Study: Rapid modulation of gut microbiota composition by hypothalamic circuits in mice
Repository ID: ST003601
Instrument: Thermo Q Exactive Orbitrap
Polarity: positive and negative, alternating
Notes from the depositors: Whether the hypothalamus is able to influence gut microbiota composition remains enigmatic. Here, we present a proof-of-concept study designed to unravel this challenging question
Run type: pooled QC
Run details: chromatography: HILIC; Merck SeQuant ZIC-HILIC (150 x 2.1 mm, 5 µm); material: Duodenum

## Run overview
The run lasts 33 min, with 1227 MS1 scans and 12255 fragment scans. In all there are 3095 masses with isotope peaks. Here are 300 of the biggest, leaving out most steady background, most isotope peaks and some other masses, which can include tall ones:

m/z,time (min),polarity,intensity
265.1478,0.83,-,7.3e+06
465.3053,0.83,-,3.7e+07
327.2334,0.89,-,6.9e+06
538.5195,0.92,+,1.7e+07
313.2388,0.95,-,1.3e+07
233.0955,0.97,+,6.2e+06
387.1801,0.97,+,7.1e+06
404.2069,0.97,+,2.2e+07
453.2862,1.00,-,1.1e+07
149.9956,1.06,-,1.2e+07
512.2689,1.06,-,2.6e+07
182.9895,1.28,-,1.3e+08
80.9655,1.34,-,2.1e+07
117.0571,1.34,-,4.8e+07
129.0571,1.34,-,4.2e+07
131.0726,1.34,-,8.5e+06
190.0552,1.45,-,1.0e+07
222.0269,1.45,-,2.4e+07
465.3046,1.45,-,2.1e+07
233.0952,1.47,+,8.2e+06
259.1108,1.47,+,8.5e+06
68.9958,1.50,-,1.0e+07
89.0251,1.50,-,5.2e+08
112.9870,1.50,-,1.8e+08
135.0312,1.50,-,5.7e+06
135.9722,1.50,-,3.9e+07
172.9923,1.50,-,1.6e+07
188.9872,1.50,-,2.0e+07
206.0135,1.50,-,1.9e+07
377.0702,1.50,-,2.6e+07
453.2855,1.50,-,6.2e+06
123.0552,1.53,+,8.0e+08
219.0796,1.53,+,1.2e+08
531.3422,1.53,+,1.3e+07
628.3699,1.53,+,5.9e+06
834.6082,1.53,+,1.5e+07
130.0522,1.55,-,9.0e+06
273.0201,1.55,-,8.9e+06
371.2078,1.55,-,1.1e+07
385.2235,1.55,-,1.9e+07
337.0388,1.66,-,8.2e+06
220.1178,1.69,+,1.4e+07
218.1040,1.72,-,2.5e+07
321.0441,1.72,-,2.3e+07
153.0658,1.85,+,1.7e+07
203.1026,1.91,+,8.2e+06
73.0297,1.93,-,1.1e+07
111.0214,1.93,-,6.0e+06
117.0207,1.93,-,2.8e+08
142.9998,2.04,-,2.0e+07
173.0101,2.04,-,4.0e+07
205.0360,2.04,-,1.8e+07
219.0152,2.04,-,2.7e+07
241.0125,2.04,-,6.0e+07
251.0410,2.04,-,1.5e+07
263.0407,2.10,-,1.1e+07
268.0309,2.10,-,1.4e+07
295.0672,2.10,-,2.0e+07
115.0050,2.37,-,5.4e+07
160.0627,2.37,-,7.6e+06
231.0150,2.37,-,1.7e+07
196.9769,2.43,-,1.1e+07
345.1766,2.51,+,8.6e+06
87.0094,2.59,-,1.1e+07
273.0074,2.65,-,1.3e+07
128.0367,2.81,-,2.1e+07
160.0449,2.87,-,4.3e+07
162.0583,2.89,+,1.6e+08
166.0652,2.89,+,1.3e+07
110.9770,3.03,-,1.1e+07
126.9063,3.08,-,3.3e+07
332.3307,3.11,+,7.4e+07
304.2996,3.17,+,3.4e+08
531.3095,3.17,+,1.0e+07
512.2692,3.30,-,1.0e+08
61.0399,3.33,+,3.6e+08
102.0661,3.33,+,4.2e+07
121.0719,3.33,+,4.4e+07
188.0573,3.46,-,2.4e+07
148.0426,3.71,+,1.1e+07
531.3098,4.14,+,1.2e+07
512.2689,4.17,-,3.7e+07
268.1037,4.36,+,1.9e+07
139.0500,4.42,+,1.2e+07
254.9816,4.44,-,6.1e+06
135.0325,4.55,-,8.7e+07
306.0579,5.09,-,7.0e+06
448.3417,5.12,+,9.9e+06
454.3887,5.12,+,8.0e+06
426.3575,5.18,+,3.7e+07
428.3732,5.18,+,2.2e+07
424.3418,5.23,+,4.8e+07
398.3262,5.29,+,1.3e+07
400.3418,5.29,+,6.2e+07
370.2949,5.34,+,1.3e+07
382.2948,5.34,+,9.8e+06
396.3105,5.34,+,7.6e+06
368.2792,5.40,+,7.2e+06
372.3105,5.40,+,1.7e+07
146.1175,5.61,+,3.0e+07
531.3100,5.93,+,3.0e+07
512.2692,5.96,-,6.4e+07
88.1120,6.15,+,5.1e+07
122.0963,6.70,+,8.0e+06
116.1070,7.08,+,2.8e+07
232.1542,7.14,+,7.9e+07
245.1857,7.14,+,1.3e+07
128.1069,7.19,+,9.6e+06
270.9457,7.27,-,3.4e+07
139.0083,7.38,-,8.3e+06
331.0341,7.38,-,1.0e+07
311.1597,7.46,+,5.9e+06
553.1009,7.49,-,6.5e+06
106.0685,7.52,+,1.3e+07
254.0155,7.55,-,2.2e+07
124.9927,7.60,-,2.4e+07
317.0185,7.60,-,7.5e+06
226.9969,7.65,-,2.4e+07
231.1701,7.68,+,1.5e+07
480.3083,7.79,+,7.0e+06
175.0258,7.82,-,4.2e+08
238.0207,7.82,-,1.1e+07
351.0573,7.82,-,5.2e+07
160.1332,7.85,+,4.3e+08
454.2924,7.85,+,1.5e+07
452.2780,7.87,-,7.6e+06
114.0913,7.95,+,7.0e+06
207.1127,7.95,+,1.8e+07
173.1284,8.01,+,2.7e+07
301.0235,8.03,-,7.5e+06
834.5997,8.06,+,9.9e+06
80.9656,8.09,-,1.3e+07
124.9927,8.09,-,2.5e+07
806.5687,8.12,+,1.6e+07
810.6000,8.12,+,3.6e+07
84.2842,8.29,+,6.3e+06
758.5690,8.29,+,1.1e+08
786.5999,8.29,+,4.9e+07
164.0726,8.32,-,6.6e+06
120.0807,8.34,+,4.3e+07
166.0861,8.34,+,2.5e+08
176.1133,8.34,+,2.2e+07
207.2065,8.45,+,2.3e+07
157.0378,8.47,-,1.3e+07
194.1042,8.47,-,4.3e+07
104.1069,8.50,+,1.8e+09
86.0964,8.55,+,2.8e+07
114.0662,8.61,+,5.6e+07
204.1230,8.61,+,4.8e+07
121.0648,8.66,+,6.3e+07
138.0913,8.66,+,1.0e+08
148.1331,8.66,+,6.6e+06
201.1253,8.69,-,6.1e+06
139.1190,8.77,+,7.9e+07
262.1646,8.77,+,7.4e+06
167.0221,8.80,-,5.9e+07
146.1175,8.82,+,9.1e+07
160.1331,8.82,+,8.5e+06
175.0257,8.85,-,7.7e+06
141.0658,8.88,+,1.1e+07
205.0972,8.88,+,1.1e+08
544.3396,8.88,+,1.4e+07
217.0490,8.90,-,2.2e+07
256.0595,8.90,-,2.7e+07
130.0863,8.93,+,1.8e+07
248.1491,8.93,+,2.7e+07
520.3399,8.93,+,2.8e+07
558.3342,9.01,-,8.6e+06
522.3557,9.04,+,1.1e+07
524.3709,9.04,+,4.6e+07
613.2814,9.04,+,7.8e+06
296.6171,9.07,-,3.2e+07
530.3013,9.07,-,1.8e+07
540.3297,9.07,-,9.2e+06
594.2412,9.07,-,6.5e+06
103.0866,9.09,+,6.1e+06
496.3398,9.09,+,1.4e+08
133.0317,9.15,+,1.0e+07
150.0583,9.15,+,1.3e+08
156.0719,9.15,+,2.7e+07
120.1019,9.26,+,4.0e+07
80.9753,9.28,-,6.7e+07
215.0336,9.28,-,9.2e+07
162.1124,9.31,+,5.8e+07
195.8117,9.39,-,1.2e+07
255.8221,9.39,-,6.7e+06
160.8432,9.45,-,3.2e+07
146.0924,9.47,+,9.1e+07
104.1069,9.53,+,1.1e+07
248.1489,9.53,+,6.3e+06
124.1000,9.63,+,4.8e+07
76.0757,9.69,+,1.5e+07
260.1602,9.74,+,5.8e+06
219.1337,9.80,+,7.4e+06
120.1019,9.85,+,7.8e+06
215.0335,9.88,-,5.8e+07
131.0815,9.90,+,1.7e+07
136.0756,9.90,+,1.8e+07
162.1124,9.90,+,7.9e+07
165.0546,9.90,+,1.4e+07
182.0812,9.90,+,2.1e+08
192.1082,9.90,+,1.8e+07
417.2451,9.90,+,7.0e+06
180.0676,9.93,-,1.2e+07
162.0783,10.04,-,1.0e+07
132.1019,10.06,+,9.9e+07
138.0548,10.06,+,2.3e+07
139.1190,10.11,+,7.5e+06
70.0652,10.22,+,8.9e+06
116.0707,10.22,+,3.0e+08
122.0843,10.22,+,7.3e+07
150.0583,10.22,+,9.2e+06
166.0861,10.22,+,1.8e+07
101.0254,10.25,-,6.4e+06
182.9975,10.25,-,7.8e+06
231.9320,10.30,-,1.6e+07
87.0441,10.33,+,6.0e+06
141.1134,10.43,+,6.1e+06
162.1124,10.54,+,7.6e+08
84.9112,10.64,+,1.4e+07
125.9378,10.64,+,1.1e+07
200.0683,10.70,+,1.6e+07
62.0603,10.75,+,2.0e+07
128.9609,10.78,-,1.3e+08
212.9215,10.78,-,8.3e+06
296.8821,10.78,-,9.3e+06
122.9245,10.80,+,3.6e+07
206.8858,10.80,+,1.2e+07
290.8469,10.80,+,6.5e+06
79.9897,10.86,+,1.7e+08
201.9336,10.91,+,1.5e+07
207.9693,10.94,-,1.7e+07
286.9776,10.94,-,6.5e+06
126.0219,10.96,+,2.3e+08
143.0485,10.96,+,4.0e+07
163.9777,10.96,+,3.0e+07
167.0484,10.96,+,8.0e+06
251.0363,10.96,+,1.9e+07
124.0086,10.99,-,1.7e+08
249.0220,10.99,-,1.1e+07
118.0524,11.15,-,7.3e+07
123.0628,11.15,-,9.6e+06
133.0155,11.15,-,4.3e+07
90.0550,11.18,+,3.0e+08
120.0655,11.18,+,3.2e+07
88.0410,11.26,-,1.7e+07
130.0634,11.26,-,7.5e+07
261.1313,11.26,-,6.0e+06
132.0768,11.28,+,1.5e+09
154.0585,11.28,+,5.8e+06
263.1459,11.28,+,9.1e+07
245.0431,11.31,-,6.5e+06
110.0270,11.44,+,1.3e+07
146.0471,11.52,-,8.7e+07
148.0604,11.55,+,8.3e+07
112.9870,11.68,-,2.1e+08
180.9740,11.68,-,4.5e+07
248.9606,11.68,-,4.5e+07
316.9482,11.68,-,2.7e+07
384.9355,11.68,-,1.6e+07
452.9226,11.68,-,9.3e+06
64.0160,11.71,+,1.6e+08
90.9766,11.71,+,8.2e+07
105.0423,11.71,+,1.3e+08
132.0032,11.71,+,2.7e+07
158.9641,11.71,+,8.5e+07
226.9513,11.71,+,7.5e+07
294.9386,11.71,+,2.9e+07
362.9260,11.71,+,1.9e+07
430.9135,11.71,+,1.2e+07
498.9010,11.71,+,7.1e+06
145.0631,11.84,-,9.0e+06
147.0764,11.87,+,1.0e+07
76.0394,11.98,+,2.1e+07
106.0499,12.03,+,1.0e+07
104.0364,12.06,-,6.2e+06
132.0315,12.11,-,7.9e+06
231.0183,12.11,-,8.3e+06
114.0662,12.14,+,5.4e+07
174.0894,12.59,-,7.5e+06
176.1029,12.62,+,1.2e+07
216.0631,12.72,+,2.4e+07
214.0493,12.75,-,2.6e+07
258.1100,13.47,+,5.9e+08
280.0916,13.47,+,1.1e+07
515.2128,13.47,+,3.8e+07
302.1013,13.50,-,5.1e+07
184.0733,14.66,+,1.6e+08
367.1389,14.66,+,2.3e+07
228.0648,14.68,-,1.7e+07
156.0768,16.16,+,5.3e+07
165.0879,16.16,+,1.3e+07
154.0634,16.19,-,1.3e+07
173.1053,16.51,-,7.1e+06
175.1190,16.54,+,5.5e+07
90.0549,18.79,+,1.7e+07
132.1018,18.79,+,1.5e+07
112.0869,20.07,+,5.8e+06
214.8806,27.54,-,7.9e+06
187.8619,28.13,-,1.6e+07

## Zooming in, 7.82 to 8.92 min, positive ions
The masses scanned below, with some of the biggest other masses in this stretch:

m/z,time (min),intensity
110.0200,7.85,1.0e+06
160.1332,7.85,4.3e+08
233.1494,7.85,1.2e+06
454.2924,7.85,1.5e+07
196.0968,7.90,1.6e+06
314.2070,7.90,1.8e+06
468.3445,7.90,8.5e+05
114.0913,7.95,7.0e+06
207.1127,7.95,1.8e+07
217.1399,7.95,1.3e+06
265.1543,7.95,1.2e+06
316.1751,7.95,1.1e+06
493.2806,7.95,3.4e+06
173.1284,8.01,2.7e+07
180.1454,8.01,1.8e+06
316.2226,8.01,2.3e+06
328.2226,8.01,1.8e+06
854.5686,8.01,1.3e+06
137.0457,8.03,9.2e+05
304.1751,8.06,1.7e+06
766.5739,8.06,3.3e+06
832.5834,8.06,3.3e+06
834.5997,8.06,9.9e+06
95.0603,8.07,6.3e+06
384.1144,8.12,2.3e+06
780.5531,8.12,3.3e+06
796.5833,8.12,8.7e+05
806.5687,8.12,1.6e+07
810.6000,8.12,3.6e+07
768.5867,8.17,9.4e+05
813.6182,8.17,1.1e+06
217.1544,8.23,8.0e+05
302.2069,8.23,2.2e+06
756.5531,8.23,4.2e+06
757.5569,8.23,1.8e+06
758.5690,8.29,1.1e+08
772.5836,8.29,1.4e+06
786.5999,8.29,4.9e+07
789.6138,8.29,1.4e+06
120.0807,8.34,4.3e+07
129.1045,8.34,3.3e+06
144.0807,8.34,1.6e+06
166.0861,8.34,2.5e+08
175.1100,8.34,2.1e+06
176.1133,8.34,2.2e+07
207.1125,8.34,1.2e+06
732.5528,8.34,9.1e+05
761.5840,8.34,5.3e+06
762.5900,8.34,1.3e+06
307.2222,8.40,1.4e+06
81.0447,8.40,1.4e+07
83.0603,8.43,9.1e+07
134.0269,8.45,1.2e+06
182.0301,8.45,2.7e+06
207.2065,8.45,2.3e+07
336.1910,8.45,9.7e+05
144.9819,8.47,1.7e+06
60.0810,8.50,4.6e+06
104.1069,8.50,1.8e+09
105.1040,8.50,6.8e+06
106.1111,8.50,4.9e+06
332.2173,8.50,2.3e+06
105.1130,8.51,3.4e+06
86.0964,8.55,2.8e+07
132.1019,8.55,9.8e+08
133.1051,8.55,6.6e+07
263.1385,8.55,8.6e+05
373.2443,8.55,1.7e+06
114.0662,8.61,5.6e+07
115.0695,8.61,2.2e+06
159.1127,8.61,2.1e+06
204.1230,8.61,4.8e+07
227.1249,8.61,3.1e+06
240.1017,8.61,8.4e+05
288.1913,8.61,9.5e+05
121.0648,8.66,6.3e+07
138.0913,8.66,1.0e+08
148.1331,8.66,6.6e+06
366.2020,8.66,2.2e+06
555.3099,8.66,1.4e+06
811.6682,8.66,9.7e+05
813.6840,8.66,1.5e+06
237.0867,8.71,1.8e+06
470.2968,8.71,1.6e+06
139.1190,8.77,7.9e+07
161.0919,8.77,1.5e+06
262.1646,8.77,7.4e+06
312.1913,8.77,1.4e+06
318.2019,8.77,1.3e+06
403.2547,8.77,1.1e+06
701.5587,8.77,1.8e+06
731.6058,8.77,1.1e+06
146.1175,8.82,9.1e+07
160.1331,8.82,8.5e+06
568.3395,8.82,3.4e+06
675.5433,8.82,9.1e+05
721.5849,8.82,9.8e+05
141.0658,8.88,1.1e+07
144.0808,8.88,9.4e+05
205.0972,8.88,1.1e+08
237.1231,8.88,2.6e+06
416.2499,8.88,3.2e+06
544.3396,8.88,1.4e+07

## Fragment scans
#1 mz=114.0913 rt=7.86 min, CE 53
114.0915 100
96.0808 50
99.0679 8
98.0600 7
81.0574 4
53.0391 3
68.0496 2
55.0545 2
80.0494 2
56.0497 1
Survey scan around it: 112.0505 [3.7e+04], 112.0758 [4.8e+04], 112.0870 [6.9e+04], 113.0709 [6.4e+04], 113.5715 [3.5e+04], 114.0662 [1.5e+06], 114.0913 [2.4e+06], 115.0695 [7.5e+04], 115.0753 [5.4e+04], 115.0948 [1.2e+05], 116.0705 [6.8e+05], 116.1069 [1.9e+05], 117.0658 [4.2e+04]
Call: C6H12NO+; most likely C6H11NO as [M+H]+. No structure assigned.
Fragment ions: m/z 114.0915 C6H12NO+ (precursor); m/z 98.0600 C5H8NO+ loss of CH4; m/z 96.0808 C6H10N+ loss of H2O; m/z 53.0391 C4H5+ loss of C2H7NO

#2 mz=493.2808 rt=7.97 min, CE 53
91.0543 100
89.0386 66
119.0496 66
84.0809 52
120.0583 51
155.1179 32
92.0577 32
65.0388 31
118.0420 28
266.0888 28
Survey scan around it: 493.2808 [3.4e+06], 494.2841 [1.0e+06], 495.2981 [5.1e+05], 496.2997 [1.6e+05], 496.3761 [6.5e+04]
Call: The ion is C28H37N4O4+.
Fragment ions: m/z 155.1179 C8H15N2O+; m/z 119.0496 C8H7O+; m/z 118.0420 C8H6O+•; m/z 91.0543 C7H7+; m/z 89.0386 C7H5+; m/z 84.0809 C5H10N+; m/z 65.0388 C5H5+

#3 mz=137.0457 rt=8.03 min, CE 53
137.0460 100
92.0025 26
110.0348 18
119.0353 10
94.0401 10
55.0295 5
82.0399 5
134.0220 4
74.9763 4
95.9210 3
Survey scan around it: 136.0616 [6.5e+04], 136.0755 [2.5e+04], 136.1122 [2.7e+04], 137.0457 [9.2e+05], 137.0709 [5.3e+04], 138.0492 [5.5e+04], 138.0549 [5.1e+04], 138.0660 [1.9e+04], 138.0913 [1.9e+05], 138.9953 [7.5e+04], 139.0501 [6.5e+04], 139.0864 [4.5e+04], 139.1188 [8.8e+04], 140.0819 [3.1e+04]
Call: The ion is C5H5N4O+.
Fragment ions: m/z 137.0460 C5H5N4O+ (precursor); m/z 119.0353 C5H3N4+ loss of H2O; m/z 110.0348 C4H4N3O+ loss of HCN; m/z 94.0401 C4H4N3+ loss of HNCO; m/z 82.0399 C3H4N3+ loss of C2HNO; m/z 55.0295 C2H3N2+ loss of C3H2N2O

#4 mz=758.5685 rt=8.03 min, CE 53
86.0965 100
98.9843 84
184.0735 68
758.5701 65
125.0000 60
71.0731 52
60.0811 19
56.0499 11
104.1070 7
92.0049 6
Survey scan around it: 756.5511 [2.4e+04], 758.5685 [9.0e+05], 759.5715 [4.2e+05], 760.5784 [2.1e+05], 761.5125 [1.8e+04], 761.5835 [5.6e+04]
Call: [M+H]+ of PC 34:2, C42H80NO8P (rule-based lipid annotation).
Fragment ions: m/z 758.5701 C42H81NO8P+ (precursor); m/z 184.0735 C5H15NO4P+; m/z 125.0000 C2H6O4P+; m/z 104.1070 C5H14NO+; m/z 98.9843 H4O4P+; m/z 86.0965 C5H12N+; m/z 60.0811 C3H10N+; m/z 56.0499 C3H6N+

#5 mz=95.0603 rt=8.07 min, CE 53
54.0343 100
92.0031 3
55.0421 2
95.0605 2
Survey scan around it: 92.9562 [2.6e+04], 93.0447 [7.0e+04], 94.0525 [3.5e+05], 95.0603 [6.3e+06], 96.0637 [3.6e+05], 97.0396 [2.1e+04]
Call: The ion is C5H7N2+.
Fragment ions: m/z 95.0605 C5H7N2+ (precursor); m/z 54.0343 C3H4N+ loss of C2H3N

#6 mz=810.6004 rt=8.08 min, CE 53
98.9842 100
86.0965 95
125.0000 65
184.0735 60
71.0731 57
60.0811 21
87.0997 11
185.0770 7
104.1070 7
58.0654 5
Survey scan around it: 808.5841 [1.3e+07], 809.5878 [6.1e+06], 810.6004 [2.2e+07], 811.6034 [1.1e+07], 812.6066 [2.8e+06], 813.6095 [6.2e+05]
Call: phosphatidylcholine; PC 38:4; C46H84NO8P; [M+H]+.
Fragment ions: m/z 184.0735 C5H15NO4P+; m/z 125.0000 C2H6O4P+; m/z 104.1070 C5H14NO+; m/z 98.9842 H4O4P+; m/z 86.0965 C5H12N+; m/z 60.0811 C3H10N+; m/z 58.0654 C3H8N+

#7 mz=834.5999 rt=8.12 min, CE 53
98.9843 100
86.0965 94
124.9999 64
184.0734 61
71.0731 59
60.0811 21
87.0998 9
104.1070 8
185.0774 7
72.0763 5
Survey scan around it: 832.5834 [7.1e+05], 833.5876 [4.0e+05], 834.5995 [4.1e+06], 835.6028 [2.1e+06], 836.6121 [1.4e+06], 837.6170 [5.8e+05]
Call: [M+H]+ of PC 40:6, C48H84NO8P (rule-based lipid annotation).
Fragment ions: m/z 184.0734 C5H15NO4P+; m/z 124.9999 C2H6O4P+; m/z 104.1070 C5H14NO+; m/z 98.9843 H4O4P+; m/z 86.0965 C5H12N+; m/z 60.0811 C3H10N+

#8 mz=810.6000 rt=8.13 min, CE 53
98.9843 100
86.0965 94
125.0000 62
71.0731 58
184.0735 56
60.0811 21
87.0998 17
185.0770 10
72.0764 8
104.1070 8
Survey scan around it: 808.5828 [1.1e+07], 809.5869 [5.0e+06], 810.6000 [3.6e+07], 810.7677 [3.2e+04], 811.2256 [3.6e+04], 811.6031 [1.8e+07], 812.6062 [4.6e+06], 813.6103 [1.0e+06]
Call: Fragments are those of a phosphatidylcholine. Mass fits PC 38:4, C46H84NO8P, as [M+H]+.
Fragment ions: m/z 184.0735 C5H15NO4P+; m/z 125.0000 C2H6O4P+; m/z 104.1070 C5H14NO+; m/z 98.9843 H4O4P+; m/z 86.0965 C5H12N+; m/z 60.0811 C3H10N+

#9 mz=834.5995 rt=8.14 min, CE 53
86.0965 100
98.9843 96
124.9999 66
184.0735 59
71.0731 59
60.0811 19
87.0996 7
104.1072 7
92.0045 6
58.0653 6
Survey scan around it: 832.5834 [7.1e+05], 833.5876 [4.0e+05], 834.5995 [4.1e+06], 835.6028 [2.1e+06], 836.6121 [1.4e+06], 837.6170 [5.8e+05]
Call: Level 3: PC 40:6 | C48H84NO8P | [M+H]+. Sum composition; the individual chains are not resolved.
Fragment ions: m/z 184.0735 C5H15NO4P+; m/z 124.9999 C2H6O4P+; m/z 104.1072 C5H14NO+; m/z 98.9843 H4O4P+; m/z 86.0965 C5H12N+; m/z 60.0811 C3H10N+; m/z 58.0653 C3H8N+

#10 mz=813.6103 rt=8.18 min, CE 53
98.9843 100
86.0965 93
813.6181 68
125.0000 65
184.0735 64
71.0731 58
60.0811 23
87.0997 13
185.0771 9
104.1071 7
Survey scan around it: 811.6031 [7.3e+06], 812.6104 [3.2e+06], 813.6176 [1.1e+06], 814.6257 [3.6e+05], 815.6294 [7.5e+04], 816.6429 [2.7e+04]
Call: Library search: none. No confident formula. By mass alone: 104.1071 C5H14NO+, 86.0965 C5H12N+, 60.0811 C3H10N+.

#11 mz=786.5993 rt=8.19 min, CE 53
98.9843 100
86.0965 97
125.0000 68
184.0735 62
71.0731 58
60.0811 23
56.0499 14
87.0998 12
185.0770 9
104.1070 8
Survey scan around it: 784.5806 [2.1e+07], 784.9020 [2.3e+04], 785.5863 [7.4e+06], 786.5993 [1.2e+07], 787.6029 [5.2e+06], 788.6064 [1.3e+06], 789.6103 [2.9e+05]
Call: phosphatidylcholine; PC 36:2; C44H84NO8P; [M+H]+.
Fragment ions: m/z 184.0735 C5H15NO4P+; m/z 125.0000 C2H6O4P+; m/z 104.1070 C5H14NO+; m/z 98.9843 H4O4P+; m/z 86.0965 C5H12N+; m/z 60.0811 C3H10N+; m/z 56.0499 C3H6N+

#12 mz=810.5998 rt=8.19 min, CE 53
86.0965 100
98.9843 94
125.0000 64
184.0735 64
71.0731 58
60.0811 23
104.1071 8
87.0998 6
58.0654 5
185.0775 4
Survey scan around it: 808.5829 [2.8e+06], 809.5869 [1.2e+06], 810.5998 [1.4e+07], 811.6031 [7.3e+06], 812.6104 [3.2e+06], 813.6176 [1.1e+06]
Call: PC 38:4, C46H84NO8P, [M+H]+; phosphatidylcholine by its class-specific fragments.
Fragment ions: m/z 184.0735 C5H15NO4P+; m/z 125.0000 C2H6O4P+; m/z 104.1071 C5H14NO+; m/z 98.9843 H4O4P+; m/z 86.0965 C5H12N+; m/z 60.0811 C3H10N+; m/z 58.0654 C3H8N+

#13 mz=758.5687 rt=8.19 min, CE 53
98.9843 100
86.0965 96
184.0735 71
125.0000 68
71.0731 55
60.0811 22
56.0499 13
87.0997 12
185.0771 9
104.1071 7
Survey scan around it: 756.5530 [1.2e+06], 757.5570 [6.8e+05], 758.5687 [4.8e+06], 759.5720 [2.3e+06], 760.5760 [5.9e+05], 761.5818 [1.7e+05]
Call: Level 3: PC 34:2 | C42H80NO8P | [M+H]+.
Fragment ions: m/z 184.0735 C5H15NO4P+; m/z 125.0000 C2H6O4P+; m/z 104.1071 C5H14NO+; m/z 98.9843 H4O4P+; m/z 86.0965 C5H12N+; m/z 60.0811 C3H10N+; m/z 56.0499 C3H6N+

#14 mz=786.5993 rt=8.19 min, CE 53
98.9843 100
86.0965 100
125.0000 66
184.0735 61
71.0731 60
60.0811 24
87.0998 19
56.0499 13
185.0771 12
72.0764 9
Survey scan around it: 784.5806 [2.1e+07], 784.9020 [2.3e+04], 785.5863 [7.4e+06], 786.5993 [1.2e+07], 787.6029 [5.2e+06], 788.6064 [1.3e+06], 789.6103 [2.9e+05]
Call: Fragments are those of a phosphatidylcholine. Mass fits PC 36:2, C44H84NO8P, as [M+H]+.
Fragment ions: m/z 184.0735 C5H15NO4P+; m/z 125.0000 C2H6O4P+; m/z 98.9843 H4O4P+; m/z 86.0965 C5H12N+; m/z 60.0811 C3H10N+; m/z 56.0499 C3H6N+

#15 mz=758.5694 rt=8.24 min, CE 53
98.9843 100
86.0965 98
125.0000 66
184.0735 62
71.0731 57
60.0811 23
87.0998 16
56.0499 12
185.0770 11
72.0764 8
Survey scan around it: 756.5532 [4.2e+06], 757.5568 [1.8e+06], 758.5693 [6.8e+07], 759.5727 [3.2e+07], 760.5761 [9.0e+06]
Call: Lipid: PC 34:2 (C42H80NO8P, [M+H]+).
Fragment ions: m/z 184.0735 C5H15NO4P+; m/z 125.0000 C2H6O4P+; m/z 98.9843 H4O4P+; m/z 86.0965 C5H12N+; m/z 60.0811 C3H10N+; m/z 56.0499 C3H6N+

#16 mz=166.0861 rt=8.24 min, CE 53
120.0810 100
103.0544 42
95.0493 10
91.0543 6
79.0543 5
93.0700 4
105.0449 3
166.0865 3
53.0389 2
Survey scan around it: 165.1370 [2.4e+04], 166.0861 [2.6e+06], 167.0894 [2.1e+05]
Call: [M+H]+ of Phenylalanine (C9H11NO2); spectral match. NC(Cc1ccccc1)C(=O)O.
Fragment ions: m/z 166.0865 C9H12NO2+ (precursor); m/z 120.0810 C8H10N+ phenylalanine immonium; m/z 103.0544 C8H7+ loss of CH5NO2; m/z 95.0493 C6H7O+ loss of C3H5NO; m/z 93.0700 C7H9+ from *Cc1ccccc1; m/z 91.0543 C7H7+ benzyl/tropylium; m/z 79.0543 C6H7+ from *c1ccccc1; m/z 53.0389 C4H5+ loss of C5H7NO2

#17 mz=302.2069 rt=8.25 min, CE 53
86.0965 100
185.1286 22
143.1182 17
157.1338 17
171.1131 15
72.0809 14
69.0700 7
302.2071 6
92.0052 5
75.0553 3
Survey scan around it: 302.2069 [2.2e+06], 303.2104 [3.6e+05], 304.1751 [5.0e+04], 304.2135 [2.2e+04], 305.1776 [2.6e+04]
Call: [M+H]+ of C14H27N3O4; a weak lead is Ala-Ile-Val, CCC(C)C(NC(=O)C(C)N)C(=O)NC(C(=O)O)C(C)C or something close to it.
Fragment ions: m/z 302.2071 C14H28N3O4+ (precursor); m/z 185.1286 C9H17N2O2+ loss of C5H11NO2; m/z 171.1131 C8H15N2O2+ loss of C6H13NO2; m/z 157.1338 C8H17N2O+ loss of C6H11NO3; m/z 143.1182 C7H15N2O+ loss of C7H13NO3; m/z 86.0965 C5H12N+; m/z 72.0809 C4H10N+; m/z 69.0700 C5H9+

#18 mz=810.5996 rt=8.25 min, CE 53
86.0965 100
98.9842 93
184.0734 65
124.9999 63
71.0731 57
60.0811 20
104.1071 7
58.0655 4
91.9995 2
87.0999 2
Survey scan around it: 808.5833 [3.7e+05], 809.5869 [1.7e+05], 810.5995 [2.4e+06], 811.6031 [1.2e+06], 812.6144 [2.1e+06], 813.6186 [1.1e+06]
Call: Level 3: PC 38:4 | C46H84NO8P | [M+H]+.
Fragment ions: m/z 184.0734 C5H15NO4P+; m/z 124.9999 C2H6O4P+; m/z 104.1071 C5H14NO+; m/z 98.9842 H4O4P+; m/z 86.0965 C5H12N+; m/z 60.0811 C3H10N+; m/z 58.0655 C3H8N+

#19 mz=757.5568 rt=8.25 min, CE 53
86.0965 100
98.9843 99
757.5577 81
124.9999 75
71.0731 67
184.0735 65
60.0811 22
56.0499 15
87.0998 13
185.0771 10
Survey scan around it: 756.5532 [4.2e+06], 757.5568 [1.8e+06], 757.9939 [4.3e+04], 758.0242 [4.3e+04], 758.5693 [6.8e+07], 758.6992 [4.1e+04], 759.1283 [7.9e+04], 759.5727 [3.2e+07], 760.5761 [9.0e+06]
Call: [M+H]+ of PC 34:3, C42H78NO8P. What was isolated is the M+1 isotope of that ion.

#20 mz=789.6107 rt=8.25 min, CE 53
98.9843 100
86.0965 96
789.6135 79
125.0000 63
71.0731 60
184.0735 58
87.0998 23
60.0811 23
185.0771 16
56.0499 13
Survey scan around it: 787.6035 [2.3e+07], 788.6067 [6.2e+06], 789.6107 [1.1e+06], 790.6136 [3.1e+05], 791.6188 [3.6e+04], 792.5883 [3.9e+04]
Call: Tentative composition C43H86N2O8P+.
Fragment ions: m/z 789.6135 C43H86N2O8P+ (precursor); m/z 184.0735 C5H15NO4P+; m/z 125.0000 C2H6O4P+; m/z 98.9843 H4O4P+; m/z 86.0965 C5H12N+; m/z 60.0811 C3H10N+; m/z 56.0499 C3H6N+

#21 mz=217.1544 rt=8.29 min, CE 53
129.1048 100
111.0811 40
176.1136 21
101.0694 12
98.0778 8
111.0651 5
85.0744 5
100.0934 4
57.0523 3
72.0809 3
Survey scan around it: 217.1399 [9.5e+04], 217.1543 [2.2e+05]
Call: Tentative composition C10H21N2O3+. Some main peaks are unassigned, so the spectrum may be mixed.

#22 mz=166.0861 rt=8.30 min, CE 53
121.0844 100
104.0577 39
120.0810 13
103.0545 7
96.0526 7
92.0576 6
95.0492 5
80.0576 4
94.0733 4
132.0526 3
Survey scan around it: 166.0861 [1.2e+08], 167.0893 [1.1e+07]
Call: The ion is C9H12NO2+. Some main peaks are unassigned, so the spectrum may be mixed.

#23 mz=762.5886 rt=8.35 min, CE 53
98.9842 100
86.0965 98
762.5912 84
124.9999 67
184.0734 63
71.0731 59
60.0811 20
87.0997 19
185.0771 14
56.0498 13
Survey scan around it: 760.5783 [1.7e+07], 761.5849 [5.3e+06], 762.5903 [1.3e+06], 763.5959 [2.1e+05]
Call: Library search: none. No confident formula. By mass alone: 86.0965 C5H12N+, 60.0811 C3H10N+, 56.0498 C3H6N+.

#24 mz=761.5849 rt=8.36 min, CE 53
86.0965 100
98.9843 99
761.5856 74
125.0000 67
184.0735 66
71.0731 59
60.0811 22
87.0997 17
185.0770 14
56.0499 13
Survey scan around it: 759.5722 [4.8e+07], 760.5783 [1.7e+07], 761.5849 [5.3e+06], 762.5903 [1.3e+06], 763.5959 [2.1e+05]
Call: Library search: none. No confident formula. By mass alone: 86.0965 C5H12N+, 60.0811 C3H10N+, 56.0499 C3H6N+.

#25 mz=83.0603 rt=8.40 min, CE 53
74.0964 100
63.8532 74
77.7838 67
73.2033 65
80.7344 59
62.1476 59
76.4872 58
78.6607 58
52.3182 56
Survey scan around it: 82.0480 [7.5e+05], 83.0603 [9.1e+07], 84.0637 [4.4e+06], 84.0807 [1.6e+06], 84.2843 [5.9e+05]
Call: The ion is C4H7N2+. This scan alone may not settle the call. Some main peaks are unassigned, so the spectrum may be mixed.

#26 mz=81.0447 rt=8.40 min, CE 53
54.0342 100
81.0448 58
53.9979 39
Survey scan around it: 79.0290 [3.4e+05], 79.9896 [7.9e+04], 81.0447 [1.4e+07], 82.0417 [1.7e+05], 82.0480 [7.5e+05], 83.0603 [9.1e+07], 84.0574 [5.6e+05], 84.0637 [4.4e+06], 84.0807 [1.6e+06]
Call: C4H5N2+; most likely C4H4N2 as [M+H]+. No structure assigned.
Fragment ions: m/z 81.0448 C4H5N2+ (precursor); m/z 54.0342 C3H4N+ loss of HCN
Ranked candidates for C4H4N2 [M+H]+: 0.29 Pyrimidine, c1cncnc1; 0.07 Pyridazine, c1ccnnc1; 0.07 Pyrazine, c1cnccn1; 0.57 not listed

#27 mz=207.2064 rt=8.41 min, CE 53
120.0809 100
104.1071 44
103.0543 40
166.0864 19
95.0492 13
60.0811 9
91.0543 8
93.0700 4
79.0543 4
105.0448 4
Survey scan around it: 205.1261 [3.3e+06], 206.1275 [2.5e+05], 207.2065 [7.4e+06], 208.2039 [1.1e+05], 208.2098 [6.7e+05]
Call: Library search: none. No confident formula. By mass alone: 104.1071 C5H14NO+, 60.0811 C3H10N+. Often a marker: 104.1071 (choline); isomers are possible.

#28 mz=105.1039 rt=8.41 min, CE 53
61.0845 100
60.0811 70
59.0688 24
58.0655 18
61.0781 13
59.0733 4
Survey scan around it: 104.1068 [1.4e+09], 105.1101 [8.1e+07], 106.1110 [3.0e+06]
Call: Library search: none. No confident formula. By mass alone: 60.0811 C3H10N+, 58.0655 C3H8N+. The spectrum may be mixed.

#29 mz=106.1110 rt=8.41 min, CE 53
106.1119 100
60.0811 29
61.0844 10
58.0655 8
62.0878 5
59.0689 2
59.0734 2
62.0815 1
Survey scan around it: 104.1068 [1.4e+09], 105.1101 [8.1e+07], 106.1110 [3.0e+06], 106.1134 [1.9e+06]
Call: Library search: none. No confident formula. By mass alone: 60.0811 C3H10N+.

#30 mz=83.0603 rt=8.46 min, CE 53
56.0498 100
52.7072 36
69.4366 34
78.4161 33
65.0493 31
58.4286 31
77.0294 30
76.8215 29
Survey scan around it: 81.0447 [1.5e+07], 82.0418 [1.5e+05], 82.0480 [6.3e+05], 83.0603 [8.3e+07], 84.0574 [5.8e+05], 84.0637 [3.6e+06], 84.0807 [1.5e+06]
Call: C4H7N2+; most likely C4H6N2 as [M+H]+. No structure assigned. Some main peaks are unassigned, so the spectrum may be mixed.

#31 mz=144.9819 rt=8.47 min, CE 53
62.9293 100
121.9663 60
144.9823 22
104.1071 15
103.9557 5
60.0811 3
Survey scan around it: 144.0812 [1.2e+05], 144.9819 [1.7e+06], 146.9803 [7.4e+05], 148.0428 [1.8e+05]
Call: Reads as inorganic or metal-containing ion.

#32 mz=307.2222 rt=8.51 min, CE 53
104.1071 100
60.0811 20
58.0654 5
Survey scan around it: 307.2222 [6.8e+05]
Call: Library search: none. Ranked ion formulas (unconfirmed): C14H31N2O5+ 0.17. By mass alone: 104.1071 C5H14NO+, 60.0811 C3H10N+, 58.0654 C3H8N+. Often a marker: 104.1071 (choline); isomers are possible.

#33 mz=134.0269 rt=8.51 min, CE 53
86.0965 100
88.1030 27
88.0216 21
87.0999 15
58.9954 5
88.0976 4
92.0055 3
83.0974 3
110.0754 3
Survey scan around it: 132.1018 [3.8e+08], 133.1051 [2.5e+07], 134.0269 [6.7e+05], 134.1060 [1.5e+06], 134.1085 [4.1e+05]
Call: The ion is C4H8NO2S+. Some main peaks are unassigned, so the spectrum may be mixed. The spectrum may be mixed.

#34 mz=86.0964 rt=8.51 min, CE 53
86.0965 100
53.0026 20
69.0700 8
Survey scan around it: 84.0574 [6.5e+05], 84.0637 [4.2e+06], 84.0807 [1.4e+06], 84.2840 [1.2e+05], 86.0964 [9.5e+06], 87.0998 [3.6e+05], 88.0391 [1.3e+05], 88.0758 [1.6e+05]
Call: The ion is C5H12N+.

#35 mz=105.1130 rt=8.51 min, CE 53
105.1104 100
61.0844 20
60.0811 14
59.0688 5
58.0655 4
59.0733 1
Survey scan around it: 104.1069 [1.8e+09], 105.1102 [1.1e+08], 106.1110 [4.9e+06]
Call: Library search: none. No confident formula. By mass alone: 60.0811 C3H10N+, 58.0655 C3H8N+.

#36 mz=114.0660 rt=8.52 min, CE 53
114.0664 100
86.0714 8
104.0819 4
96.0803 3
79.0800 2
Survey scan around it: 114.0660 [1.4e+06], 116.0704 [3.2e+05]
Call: C4H8N3O+; most likely C4H7N3O as [M+H]+. No structure assigned.

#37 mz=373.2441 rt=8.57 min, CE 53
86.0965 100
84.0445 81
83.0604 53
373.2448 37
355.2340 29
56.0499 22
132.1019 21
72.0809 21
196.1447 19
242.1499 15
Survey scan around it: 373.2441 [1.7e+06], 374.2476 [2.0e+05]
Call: C17H33N4O5+; most likely C17H32N4O5 as [M+H]+. No structure assigned.
Fragment ions: m/z 373.2448 C17H33N4O5+ (precursor); m/z 355.2340 C17H31N4O4+ loss of H2O; m/z 242.1499 C11H20N3O3+ loss of C6H13NO2; m/z 196.1447 C10H18N3O+ loss of C7H15NO4; m/z 132.1019 C6H14NO2+; m/z 86.0965 C5H12N+; m/z 84.0445 C4H6NO+; m/z 83.0604 C4H7N2+; m/z 72.0809 C4H10N+; m/z 56.0499 C3H6N+
Ranked candidates for C17H32N4O5 [M+H]+: 0.08 Gln-Ile-Leu, CCC(C)C(NC(=O)C(N)CCC(N)=O)C(=O)NC(CC(C)C)C(=O)O; 0.05 Gln-Leu-Ile, CCC(C)C(NC(=O)C(CC(C)C)NC(=O)C(N)CCC(N)=O)C(=O)O; 0.05 Gln-Leu-Leu, CC(C)CC(NC(=O)C(CC(C)C)NC(=O)C(N)CCC(N)=O)C(=O)O; 0.82 not listed

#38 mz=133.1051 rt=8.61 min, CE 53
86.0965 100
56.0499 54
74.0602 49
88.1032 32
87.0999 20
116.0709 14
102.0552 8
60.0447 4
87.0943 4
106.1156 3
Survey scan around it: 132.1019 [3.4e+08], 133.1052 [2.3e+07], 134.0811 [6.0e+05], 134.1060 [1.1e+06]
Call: C6H14NO2+; most likely C6H13NO2 as [M+H]+. No structure assigned. Likely class: Carboxylic acids and derivatives. What was isolated is the M+1 isotope of that ion.

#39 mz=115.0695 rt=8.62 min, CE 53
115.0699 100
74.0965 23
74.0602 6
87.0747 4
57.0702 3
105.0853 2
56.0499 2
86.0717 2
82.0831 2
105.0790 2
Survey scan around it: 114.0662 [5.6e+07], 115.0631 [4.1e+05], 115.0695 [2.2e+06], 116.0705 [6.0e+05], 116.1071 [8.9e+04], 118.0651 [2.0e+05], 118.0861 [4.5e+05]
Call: The ion is C4H8N3O+. What was isolated is the M+1 isotope of that ion.

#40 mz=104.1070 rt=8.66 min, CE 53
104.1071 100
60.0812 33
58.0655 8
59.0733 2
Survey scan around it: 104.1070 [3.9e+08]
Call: Tentatively Choline, C[N+](C)(C)CCO (C5H14NO, [M]+). Likely class: Organonitrogen compounds.
Fragment ions: m/z 104.1071 C5H14NO+ (precursor); m/z 60.0812 C3H10N+ loss of C2H4O; m/z 58.0655 C3H8N+ loss of C2H6O
Ranked candidates for C5H14NO [M]+: 0.66 Choline, C[N+](C)(C)CCO; 0.34 not listed

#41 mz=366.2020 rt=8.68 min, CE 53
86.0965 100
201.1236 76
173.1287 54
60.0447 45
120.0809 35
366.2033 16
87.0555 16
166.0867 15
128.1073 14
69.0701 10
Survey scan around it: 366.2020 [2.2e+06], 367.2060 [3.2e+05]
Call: [M+H]+ of C18H27N3O5; a weak lead is Ser-Leu-Phe, CC(C)CC(NC(=O)C(N)CO)C(=O)NC(Cc1ccccc1)C(=O)O or something close to it. Likely class: Polypeptides.
Fragment ions: m/z 366.2033 C18H28N3O5+ (precursor); m/z 201.1236 C9H17N2O3+ loss of C9H11NO2; m/z 173.1287 C8H17N2O2+ loss of C10H11NO3; m/z 166.0867 C9H12NO2+; m/z 128.1073 C7H14NO+; m/z 120.0809 C8H10N+; m/z 87.0555 C3H7N2O+; m/z 86.0965 C5H12N+; m/z 69.0701 C5H9+; m/z 60.0447 C2H6NO+
Ranked candidates for C18H27N3O5 [M+H]+: 0.26 Ser-Leu-Phe, CC(C)CC(NC(=O)C(N)CO)C(=O)NC(Cc1ccccc1)C(=O)O; 0.07 Ser-Ile-Phe, CCC(C)C(NC(=O)C(N)CO)C(=O)NC(Cc1ccccc1)C(=O)O; 0.67 not listed

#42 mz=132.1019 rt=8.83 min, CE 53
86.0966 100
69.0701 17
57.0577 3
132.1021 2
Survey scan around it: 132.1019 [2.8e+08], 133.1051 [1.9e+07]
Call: Likely Isoleucine, CCC(C)C(N)C(=O)O or a close isomer (C6H13NO2, [M+H]+). Likely class: Carboxylic acids and derivatives.
Fragment ions: m/z 132.1021 C6H14NO2+ (precursor); m/z 86.0966 C5H12N+ loss of CH2O2; m/z 69.0701 C5H9+ loss of CH5NO2

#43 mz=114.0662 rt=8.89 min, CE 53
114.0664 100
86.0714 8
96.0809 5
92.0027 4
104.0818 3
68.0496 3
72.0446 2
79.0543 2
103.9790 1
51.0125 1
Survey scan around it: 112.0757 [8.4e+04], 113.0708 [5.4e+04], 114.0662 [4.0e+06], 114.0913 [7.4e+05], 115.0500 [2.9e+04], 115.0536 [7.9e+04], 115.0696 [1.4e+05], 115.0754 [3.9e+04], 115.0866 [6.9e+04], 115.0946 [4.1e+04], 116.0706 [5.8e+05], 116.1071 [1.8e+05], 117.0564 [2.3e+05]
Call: The ion is C4H8N3O+. This scan alone may not settle the call.

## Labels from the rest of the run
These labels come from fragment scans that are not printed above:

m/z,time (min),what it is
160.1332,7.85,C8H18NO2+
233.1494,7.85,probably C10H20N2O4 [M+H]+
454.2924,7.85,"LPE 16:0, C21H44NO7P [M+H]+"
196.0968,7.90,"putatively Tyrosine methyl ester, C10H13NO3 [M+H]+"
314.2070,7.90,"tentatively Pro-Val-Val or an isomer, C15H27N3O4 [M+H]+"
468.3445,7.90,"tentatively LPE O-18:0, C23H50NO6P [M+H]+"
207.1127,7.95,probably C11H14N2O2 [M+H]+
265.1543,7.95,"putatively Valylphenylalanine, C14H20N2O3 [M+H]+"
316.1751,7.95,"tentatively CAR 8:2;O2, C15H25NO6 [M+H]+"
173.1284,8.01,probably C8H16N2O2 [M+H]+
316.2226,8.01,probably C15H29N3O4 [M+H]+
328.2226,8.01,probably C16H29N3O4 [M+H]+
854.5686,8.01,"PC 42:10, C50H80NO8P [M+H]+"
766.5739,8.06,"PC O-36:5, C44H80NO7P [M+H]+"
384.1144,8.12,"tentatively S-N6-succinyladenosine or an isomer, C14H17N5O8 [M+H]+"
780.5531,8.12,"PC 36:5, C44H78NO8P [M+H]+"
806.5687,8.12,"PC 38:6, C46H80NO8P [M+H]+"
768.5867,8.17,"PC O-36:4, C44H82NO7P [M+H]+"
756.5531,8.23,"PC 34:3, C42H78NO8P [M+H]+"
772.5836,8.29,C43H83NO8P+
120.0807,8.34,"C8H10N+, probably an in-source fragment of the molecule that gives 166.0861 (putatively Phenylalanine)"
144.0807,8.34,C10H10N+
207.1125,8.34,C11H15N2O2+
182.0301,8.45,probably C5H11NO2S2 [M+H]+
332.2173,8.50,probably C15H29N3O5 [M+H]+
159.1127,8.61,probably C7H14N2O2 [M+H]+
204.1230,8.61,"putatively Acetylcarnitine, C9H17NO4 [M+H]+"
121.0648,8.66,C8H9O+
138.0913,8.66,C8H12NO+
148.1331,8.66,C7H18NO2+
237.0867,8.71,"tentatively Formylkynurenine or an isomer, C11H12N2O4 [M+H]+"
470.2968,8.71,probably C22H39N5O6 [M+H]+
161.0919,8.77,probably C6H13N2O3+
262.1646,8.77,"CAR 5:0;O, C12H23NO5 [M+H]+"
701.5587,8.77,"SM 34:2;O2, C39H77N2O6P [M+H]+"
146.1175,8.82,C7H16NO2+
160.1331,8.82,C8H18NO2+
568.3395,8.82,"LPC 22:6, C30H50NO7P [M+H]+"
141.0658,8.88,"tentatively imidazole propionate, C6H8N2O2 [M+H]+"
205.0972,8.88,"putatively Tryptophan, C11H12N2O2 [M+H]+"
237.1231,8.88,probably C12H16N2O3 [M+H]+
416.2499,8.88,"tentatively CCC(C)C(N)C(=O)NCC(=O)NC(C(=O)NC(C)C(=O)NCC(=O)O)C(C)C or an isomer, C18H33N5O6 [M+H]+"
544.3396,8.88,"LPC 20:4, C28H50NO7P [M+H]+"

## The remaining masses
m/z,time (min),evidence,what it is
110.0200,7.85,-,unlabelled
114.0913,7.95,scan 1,probably C6H11NO [M+H]+
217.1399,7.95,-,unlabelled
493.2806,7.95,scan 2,C28H37N4O4+
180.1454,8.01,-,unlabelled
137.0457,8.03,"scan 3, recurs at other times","C5H5N4O+ (perhaps background, or a peak's tail)"
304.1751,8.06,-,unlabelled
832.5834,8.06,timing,probably [M+Na]+ of the molecule that gives 810.6000 (PC 38:4)
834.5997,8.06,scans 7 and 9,"PC 40:6, C48H84NO8P [M+H]+"
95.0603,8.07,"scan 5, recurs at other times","C5H7N2+ (perhaps background, or a peak's tail)"
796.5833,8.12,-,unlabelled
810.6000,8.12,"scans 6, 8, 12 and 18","PC 38:4, C46H84NO8P [M+H]+"
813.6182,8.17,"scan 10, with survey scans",probably an isotope peak of 810.6000
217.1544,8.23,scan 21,tentatively C10H21N2O3+ (the spectrum may be mixed)
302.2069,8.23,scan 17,"tentatively Ala-Ile-Val or an isomer, C14H27N3O4 [M+H]+"
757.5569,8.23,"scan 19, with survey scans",probably an isotope peak of 756.5531
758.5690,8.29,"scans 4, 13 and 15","PC 34:2, C42H80NO8P [M+H]+"
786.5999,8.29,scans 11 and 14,"PC 36:2, C44H84NO8P [M+H]+"
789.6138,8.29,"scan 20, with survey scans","probably an isotope peak of 786.5999, and not the ion that its scan alone suggests"
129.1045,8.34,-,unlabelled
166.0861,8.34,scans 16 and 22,"putatively Phenylalanine, C9H11NO2 [M+H]+"
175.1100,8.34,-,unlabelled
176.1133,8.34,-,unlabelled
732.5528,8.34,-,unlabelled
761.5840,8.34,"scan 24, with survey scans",probably an isotope peak of 758.5690
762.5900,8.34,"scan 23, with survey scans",probably an isotope peak of 758.5690
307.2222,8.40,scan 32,unlabelled
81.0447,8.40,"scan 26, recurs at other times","probably C4H4N2 [M+H]+ (perhaps background, or a peak's tail)"
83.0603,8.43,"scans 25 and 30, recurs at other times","probably C4H6N2 [M+H]+ (the spectrum may be mixed) (perhaps background, or a peak's tail)"
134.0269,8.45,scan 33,probably C4H8NO2S+ (the spectrum may be mixed)
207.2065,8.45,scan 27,unlabelled
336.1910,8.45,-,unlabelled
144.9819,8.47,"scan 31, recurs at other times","probably an inorganic or metal-containing ion (perhaps background, or a peak's tail)"
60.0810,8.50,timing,probably an in-source fragment of the molecule that gives 104.1069 (tentatively Choline)
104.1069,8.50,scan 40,"tentatively Choline, C5H14NO [M]+"
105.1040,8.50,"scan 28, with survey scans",probably an isotope peak of 104.1069
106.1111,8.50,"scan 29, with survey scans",probably an isotope peak of 104.1069
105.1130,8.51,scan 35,unlabelled
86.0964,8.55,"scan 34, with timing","C5H12N+, probably an in-source fragment of the molecule that gives 132.1019 (likely Isoleucine or an isomer)"
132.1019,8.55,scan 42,"likely Isoleucine or an isomer, C6H13NO2 [M+H]+"
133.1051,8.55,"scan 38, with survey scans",probably an isotope peak of 132.1019
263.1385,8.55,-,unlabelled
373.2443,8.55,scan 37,probably C17H32N4O5 [M+H]+
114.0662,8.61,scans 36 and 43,probably C4H7N3O [M+H]+
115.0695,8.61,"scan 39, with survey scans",probably an isotope peak of 114.0662
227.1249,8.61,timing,probably [2M+H]+ of the molecule that gives 114.0662 (C4H7N3O)
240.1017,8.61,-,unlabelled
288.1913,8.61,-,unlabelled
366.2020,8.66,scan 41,"tentatively Ser-Leu-Phe or an isomer, C18H27N3O5 [M+H]+"
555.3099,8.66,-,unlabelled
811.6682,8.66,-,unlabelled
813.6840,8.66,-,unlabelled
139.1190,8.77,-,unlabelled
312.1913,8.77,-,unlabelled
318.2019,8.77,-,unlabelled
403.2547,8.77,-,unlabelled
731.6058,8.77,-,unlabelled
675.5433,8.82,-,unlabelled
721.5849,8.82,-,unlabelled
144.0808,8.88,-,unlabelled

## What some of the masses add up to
- At 8.12 min, 2 masses probably come from one molecule, PC 38:4 (C46H84NO8P): 810.6000 [M+H]+ and 832.5834 [M+Na]+.
- At 8.34 min, 2 masses probably come from one molecule, putatively Phenylalanine (C9H11NO2): 166.0861 [M+H]+ and 120.0807 fragment.
- At 8.50 min, 2 masses probably come from one molecule, tentatively Choline (C5H14NO): 104.1069 [M]+ and 60.0810 fragment.
- At 8.55 min, 2 masses probably come from one molecule, likely Isoleucine or an isomer (C6H13NO2): 132.1019 [M+H]+ and 86.0964 fragment.
- At 8.61 min, 2 masses probably come from one molecule, C4H7N3O: 114.0662 [M+H]+ and 227.1249 [2M+H]+.